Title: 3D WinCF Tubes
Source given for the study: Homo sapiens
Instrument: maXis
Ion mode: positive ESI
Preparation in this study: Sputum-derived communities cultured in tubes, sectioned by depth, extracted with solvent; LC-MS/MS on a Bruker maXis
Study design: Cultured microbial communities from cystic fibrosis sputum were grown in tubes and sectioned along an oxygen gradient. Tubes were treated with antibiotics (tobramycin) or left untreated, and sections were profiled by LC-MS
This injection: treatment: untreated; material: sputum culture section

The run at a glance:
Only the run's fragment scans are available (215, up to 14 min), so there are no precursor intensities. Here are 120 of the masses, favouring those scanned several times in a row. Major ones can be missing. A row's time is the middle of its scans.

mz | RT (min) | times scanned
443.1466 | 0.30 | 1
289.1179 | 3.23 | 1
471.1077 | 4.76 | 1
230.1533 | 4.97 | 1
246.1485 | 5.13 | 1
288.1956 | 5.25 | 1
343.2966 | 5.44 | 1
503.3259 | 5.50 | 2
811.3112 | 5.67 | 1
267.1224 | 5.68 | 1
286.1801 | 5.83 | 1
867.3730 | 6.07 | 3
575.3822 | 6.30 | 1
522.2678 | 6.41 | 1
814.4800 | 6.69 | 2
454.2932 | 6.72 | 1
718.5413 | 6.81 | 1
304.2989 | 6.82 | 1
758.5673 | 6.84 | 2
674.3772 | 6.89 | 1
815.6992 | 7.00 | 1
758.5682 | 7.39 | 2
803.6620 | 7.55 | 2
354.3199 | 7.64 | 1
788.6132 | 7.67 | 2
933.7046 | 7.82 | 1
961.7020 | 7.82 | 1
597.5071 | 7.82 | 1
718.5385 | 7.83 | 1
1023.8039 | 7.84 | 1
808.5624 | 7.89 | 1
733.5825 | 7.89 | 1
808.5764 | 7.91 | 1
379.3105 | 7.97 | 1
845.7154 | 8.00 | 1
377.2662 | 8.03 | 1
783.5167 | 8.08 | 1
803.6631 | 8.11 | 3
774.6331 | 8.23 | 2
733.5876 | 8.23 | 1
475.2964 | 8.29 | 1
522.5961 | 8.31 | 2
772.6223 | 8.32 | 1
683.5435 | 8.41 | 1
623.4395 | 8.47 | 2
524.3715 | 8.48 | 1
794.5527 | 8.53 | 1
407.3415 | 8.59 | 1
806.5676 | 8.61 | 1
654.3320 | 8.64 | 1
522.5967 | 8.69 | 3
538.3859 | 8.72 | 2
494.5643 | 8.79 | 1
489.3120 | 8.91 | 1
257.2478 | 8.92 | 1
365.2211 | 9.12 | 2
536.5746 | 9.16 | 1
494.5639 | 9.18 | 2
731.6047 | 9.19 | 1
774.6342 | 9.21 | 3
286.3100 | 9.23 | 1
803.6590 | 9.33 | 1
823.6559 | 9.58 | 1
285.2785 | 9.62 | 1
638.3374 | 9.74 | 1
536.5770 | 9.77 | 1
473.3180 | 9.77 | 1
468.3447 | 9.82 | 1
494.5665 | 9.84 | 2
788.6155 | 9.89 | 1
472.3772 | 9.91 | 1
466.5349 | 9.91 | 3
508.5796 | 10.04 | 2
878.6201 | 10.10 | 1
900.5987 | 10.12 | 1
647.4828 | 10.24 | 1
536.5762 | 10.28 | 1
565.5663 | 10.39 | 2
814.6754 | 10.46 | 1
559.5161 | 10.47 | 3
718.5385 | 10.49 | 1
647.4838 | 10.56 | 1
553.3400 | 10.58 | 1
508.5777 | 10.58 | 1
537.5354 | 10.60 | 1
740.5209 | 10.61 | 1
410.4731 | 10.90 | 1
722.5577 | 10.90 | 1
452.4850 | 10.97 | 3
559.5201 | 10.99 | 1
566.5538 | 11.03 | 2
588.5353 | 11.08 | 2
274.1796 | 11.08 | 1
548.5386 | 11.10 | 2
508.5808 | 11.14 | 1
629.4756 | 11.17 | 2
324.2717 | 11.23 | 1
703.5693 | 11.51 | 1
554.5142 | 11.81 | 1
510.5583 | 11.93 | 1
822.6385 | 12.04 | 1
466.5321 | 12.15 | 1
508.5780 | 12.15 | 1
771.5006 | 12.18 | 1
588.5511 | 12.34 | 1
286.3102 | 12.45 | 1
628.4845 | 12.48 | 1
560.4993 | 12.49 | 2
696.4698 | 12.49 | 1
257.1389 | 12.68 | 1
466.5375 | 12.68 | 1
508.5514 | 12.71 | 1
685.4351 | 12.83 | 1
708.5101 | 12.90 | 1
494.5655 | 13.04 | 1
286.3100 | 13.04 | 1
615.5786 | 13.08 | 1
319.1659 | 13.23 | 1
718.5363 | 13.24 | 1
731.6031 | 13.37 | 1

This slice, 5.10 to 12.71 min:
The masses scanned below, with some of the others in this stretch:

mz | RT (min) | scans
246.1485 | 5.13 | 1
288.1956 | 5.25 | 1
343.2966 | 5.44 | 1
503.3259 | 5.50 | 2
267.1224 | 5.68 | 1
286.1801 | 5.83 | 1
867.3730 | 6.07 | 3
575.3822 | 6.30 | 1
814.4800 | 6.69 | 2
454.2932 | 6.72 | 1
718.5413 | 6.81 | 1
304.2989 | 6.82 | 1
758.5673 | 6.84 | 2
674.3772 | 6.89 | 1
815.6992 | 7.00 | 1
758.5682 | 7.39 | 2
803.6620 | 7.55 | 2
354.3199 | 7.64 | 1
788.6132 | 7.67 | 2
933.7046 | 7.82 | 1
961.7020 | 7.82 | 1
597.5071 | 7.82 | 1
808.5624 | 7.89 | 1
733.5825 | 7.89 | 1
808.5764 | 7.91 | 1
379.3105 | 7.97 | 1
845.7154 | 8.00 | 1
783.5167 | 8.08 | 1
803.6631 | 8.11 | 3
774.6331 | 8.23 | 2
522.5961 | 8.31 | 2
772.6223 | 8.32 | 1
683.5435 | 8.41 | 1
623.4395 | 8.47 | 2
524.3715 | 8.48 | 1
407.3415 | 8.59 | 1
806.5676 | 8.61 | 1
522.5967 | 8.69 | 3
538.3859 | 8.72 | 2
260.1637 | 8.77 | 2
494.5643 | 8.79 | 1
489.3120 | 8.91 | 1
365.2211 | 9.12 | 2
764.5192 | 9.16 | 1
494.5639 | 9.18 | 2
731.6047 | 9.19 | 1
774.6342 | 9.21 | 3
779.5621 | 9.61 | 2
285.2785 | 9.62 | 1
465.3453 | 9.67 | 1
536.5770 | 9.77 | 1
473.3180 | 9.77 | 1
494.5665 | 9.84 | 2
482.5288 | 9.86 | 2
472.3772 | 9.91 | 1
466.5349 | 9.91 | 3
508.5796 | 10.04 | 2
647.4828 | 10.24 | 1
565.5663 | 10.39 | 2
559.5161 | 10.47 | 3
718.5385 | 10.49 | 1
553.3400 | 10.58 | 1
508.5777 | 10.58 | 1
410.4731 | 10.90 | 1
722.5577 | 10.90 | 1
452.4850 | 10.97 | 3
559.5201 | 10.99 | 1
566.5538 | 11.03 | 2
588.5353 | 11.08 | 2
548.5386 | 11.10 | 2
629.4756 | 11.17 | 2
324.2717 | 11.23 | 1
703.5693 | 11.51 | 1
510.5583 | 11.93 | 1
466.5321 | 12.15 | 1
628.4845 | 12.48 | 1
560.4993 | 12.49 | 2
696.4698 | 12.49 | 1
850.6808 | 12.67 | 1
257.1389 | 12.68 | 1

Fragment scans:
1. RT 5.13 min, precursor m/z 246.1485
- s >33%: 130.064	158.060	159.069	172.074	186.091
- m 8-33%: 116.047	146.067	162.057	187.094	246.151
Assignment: Likely formula C15H19NO2 ([M+H]+, ion C15H20NO2+). Class: Quinolines and derivatives.
Fragment ions:
  130.064: C9H8N+ (C6H12O2 lost)
  158.060: C10H8NO+ (C5H12O lost)
  172.074: C11H10NO+ (C4H10O lost)
  186.091: C12H12NO+ (C3H8O lost)
  246.151: C15H20NO2+ precursor

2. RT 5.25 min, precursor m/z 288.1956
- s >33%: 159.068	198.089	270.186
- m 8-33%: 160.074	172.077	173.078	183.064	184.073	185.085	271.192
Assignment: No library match. No confident formula. Neutral losses: H2O to 270.186.

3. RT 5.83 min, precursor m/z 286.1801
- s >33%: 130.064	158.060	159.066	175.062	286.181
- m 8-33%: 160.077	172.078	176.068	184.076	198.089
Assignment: [M+H]+ of C18H23NO2; a weak lead is CCCCCC=CCc1c(C)c(O)c2ccccc2[n+]1[O-] or something close to it.

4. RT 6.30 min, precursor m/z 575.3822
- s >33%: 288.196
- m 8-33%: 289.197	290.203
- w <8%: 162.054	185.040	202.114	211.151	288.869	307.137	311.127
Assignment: Tentative composition C36H51N2O4+. Another ion of the same compound would help confirm this.
Fragment ions:
  162.054: C9H8NO2+
  288.196: C18H26NO2+
  311.127: C19H19O4+

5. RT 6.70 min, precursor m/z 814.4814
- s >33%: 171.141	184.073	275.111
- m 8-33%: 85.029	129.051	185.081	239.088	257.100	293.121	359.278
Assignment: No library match. No confident formula. Low-mass fragments fit 85.029 C4H5O2+.

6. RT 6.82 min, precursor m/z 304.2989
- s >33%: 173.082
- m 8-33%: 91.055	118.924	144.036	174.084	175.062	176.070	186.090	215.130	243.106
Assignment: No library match. No confident formula. Low-mass fragments fit 91.055 C7H7+.

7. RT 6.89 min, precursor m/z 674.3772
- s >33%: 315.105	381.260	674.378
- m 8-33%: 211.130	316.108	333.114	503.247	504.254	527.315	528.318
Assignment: Tentative composition C32H58NaO13+. The selected precursor is its M+1 isotope peak.

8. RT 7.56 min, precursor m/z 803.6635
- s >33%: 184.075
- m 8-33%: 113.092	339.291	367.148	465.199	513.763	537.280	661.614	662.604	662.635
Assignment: Tentative composition C45H92N2O7P+.

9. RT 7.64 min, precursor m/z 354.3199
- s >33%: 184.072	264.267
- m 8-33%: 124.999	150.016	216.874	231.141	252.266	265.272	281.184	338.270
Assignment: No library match. No confident formula.

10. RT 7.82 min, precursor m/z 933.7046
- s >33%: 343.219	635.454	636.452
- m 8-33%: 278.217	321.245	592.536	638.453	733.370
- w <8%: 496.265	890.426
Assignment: A weak lead: PC 46:7, C54H94NO8P, [M+NH4]+.
Fragment ions:
  592.536: C34H75NO4P+
  636.452: C33H67NO8P+
  638.453: C36H65NO6P+

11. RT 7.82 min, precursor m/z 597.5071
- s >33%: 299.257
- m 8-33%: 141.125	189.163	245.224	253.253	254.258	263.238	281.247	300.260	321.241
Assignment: Tentative composition C36H69O6+.
Fragment ions:
  189.163: C14H21+
  245.224: C18H29+
  253.253: C17H33O+
  263.238: C18H31O+
  281.247: C18H33O2+
  299.257: C18H35O3+
  321.241: C20H33O3+

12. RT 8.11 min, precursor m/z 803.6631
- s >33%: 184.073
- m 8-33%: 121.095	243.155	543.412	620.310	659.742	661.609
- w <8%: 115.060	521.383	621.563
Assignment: Tentative composition C45H92N2O7P+.

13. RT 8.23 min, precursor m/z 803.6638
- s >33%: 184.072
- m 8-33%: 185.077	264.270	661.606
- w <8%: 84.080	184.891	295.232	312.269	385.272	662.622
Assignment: Tentative composition C45H92N2O7P+.
Fragment ions:
  84.080: C5H10N+
  312.269: C22H34N+
  662.622: C39H85NO4P+ (C6H7NO3 lost)

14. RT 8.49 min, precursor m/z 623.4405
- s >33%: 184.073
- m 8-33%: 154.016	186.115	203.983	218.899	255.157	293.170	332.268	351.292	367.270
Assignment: A weak lead: PC 23:1, C31H60NO8P, [M+NH4]+.
Fragment ions:
  255.157: C14H23O4+

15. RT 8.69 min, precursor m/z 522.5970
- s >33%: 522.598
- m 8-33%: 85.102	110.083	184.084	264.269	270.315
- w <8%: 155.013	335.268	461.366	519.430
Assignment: Tentative composition C36H76N+.

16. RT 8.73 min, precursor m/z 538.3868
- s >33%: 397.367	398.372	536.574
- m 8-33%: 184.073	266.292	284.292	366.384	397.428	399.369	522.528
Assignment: Tentative composition C27H57NO7P+.
Fragment ions:
  284.292: C18H38NO+
  397.367: C25H49O3+ (C2H8NO4P lost)

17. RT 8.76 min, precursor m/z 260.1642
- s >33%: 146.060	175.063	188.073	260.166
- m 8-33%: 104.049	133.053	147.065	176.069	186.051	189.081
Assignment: [M+H]+ of C16H21NO2; probably 2-heptyl-3-hydroxy-4(1H)-Quinolone, CCCCCCCc1nc2ccccc2c(O)c1O or a near isomer.

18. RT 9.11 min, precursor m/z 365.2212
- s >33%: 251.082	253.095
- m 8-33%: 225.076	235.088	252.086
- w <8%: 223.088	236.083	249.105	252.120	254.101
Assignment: Likely formula C23H28N2O2 ([M+H]+, ion C23H29N2O2+). Class: Anthracenes.
Ranked candidates for C23H28N2O2 [M+H]+:
  1-(methylamino)-4-(octylamino)anthracene-9,10-dione, CCCCCCCCNc1ccc(NC)c2c1C(=O)c1ccccc1C2=O 0.07
  CCCCCNc1ccc(NCCCC)c2c1C(=O)c1ccccc1C2=O (in silico) 0.05
  1-(2-ethylhexylamino)-4-(methylamino)anthracene-9,10-dione, CCCCC(CC)CNc1ccc(NC)c2c1C(=O)c1ccccc1C2=O 0.04
  other 0.84
Fragment ions:
  223.088: C14H11N2O+ (C9H18O lost)
  235.088: C15H11N2O+ (C8H18O lost)
  251.082: C15H11N2O2+ (C8H18 lost)
  253.095: C15H13N2O2+ (C8H16 lost)

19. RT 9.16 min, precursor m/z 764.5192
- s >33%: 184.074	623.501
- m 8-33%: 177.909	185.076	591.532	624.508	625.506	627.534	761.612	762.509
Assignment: Tentative composition C43H75NO8P+. Class: Glycerophospholipids.
Fragment ions:
  591.532: C38H71O4+ (C5H4NO4P lost)
  623.501: C41H67O4+ (C2H8NO4P lost)
  627.534: C41H71O4+ (C2H4NO4P lost)

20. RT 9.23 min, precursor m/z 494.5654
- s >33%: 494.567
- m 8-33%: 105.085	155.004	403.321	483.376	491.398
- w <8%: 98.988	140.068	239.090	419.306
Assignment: Tentative composition C34H72N+. A better scan would help confirm this.

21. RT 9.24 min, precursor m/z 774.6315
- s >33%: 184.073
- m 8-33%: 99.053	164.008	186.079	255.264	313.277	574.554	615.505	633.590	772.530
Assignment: A weak lead: PC O-36:1, C44H88NO7P, [M+H]+.
Fragment ions:
  574.554: C38H72NO2+
  633.590: C38H82O4P+ (C6H7NO3 lost)

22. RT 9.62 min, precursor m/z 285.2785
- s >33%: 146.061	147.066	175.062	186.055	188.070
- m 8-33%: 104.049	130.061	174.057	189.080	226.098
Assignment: Tentative composition C18H37O2+. Some main peaks are unassigned, so the spectrum may be mixed.

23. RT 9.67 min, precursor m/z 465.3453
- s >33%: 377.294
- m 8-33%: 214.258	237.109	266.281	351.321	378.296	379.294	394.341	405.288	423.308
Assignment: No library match. No confident formula.

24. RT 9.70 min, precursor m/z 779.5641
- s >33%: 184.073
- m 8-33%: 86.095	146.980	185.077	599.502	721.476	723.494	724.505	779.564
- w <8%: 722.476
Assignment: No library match. No confident formula. Neutral losses: C6H12O6 to 599.502. Low-mass fragments fit 86.095 C5H12N+.

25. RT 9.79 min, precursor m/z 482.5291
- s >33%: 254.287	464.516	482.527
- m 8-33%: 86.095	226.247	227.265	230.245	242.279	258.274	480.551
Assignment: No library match. No confident formula. Neutral losses: H2O to 464.516. Low-mass fragments fit 86.095 C5H12N+.

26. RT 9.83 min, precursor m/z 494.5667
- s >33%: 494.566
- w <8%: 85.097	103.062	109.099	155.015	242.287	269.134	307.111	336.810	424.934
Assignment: Tentative composition C34H72N+. A better scan would help confirm this.

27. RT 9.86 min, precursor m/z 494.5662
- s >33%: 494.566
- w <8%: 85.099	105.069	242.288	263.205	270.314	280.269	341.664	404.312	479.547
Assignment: Tentative composition C34H72N+. A better scan would help confirm this.

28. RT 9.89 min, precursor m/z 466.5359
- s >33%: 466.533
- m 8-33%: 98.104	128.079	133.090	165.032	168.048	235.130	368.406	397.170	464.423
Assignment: Tentative composition C32H68N+. A better scan would help confirm this. Some main peaks are unassigned, so the spectrum may be mixed.

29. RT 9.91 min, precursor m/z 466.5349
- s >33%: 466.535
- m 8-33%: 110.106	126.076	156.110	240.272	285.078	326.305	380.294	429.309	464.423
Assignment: Tentative composition C32H68N+. A better scan would help confirm this. Some main peaks are unassigned, so the spectrum may be mixed.

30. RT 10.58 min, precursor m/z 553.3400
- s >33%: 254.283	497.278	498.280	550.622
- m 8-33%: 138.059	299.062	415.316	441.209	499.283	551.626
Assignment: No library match. No confident formula. Neutral losses: C4H8 to 497.278.

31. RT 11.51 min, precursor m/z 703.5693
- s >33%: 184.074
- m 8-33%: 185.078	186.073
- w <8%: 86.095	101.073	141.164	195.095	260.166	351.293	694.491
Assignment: A weak lead: SM 34:1;O2, C39H79N2O6P, [M+H]+.
Fragment ions:
  86.095: C5H12N+
  141.164: C10H21+

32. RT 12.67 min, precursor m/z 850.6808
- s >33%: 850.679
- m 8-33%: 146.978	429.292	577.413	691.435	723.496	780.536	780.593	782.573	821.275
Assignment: Tentative composition C48H93NNaO9+. Another ion of the same compound would help confirm this.

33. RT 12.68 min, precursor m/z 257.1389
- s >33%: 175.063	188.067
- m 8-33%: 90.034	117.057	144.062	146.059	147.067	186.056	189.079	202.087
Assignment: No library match. No confident formula. Low-mass fragments fit 90.034 C6H4N+.

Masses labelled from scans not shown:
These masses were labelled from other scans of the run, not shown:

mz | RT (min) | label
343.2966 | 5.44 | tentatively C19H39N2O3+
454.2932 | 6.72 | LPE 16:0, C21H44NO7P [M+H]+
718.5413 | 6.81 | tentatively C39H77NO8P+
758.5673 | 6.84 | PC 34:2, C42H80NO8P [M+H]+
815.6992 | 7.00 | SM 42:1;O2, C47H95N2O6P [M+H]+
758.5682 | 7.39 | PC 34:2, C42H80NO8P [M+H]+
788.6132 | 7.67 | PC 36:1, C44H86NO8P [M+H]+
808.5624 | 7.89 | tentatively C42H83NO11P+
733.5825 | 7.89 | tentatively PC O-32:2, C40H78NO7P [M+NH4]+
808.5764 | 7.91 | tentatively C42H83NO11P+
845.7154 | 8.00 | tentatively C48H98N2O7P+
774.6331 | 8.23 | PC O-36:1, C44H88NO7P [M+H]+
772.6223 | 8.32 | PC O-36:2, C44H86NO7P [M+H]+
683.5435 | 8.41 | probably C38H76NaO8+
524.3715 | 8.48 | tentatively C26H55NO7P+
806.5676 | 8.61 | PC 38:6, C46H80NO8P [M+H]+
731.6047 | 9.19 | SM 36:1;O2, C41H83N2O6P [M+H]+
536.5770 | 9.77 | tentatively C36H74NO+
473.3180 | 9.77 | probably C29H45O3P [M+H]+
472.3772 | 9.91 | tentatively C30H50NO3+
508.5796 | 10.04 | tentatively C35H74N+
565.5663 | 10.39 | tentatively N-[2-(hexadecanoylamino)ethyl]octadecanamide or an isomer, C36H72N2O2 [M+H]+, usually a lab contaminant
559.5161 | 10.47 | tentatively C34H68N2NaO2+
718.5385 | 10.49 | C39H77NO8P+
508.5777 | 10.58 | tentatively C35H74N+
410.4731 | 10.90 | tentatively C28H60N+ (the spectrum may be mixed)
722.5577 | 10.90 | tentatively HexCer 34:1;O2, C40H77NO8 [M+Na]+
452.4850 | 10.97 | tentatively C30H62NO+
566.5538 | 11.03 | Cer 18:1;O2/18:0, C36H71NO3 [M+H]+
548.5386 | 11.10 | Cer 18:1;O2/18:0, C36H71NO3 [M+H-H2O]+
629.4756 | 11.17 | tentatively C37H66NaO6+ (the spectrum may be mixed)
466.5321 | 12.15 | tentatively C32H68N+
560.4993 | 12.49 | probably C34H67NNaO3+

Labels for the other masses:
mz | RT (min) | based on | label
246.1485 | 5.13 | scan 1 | probably C15H19NO2 [M+H]+
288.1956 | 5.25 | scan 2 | unlabelled
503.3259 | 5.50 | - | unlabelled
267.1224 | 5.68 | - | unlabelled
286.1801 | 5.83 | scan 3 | tentatively CCCCCC=CCc1c(C)c(O)c2ccccc2[n+]1[O-] or an isomer, C18H23NO2 [M+H]+
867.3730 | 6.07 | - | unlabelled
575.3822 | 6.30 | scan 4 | tentatively C36H51N2O4+
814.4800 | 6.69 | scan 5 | unlabelled
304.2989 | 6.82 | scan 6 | unlabelled
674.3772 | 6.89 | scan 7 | perhaps an isotope peak of C32H58NaO13+
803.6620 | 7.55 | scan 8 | tentatively C45H92N2O7P+
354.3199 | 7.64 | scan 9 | unlabelled
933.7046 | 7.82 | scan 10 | tentatively PC 46:7, C54H94NO8P [M+NH4]+
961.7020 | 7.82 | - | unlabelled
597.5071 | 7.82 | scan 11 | tentatively C36H69O6+
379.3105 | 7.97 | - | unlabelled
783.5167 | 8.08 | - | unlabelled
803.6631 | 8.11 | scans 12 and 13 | tentatively C45H92N2O7P+
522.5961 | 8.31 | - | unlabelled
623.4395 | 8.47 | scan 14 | tentatively PC 23:1, C31H60NO8P [M+NH4]+
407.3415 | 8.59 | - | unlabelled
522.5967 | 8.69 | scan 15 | tentatively C36H76N+
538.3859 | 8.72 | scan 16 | tentatively C27H57NO7P+
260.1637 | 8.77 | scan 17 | likely 2-heptyl-3-hydroxy-4(1H)-Quinolone or an isomer, C16H21NO2 [M+H]+
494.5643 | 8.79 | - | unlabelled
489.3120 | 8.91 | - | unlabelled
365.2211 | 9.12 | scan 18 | probably C23H28N2O2 [M+H]+
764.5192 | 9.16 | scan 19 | tentatively C43H75NO8P+
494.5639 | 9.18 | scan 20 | tentatively C34H72N+
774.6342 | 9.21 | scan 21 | tentatively PC O-36:1, C44H88NO7P [M+H]+
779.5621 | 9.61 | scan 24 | unlabelled
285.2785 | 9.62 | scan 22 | tentatively C18H37O2+ (the spectrum may be mixed)
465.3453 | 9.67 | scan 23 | unlabelled
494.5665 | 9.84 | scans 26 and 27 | tentatively C34H72N+
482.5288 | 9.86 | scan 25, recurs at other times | unlabelled (perhaps background, or a peak's tail)
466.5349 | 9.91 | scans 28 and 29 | tentatively C32H68N+ (the spectrum may be mixed)
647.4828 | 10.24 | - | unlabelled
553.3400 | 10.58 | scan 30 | unlabelled
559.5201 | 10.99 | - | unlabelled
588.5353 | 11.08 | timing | probably [M+Na]+ of the molecule that gives 566.5538 (Cer 18:1;O2/18:0)
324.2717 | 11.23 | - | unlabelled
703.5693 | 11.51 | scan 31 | tentatively SM 34:1;O2, C39H79N2O6P [M+H]+
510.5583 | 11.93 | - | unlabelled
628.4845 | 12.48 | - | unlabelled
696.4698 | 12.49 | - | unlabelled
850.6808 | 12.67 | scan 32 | tentatively C48H93NNaO9+
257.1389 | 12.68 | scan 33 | unlabelled

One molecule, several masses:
- At 11.03 min, 2 masses probably come from one molecule, Cer 18:1;O2/18:0 (C36H71NO3): 566.5538 [M+H]+ and 588.5353 [M+Na]+.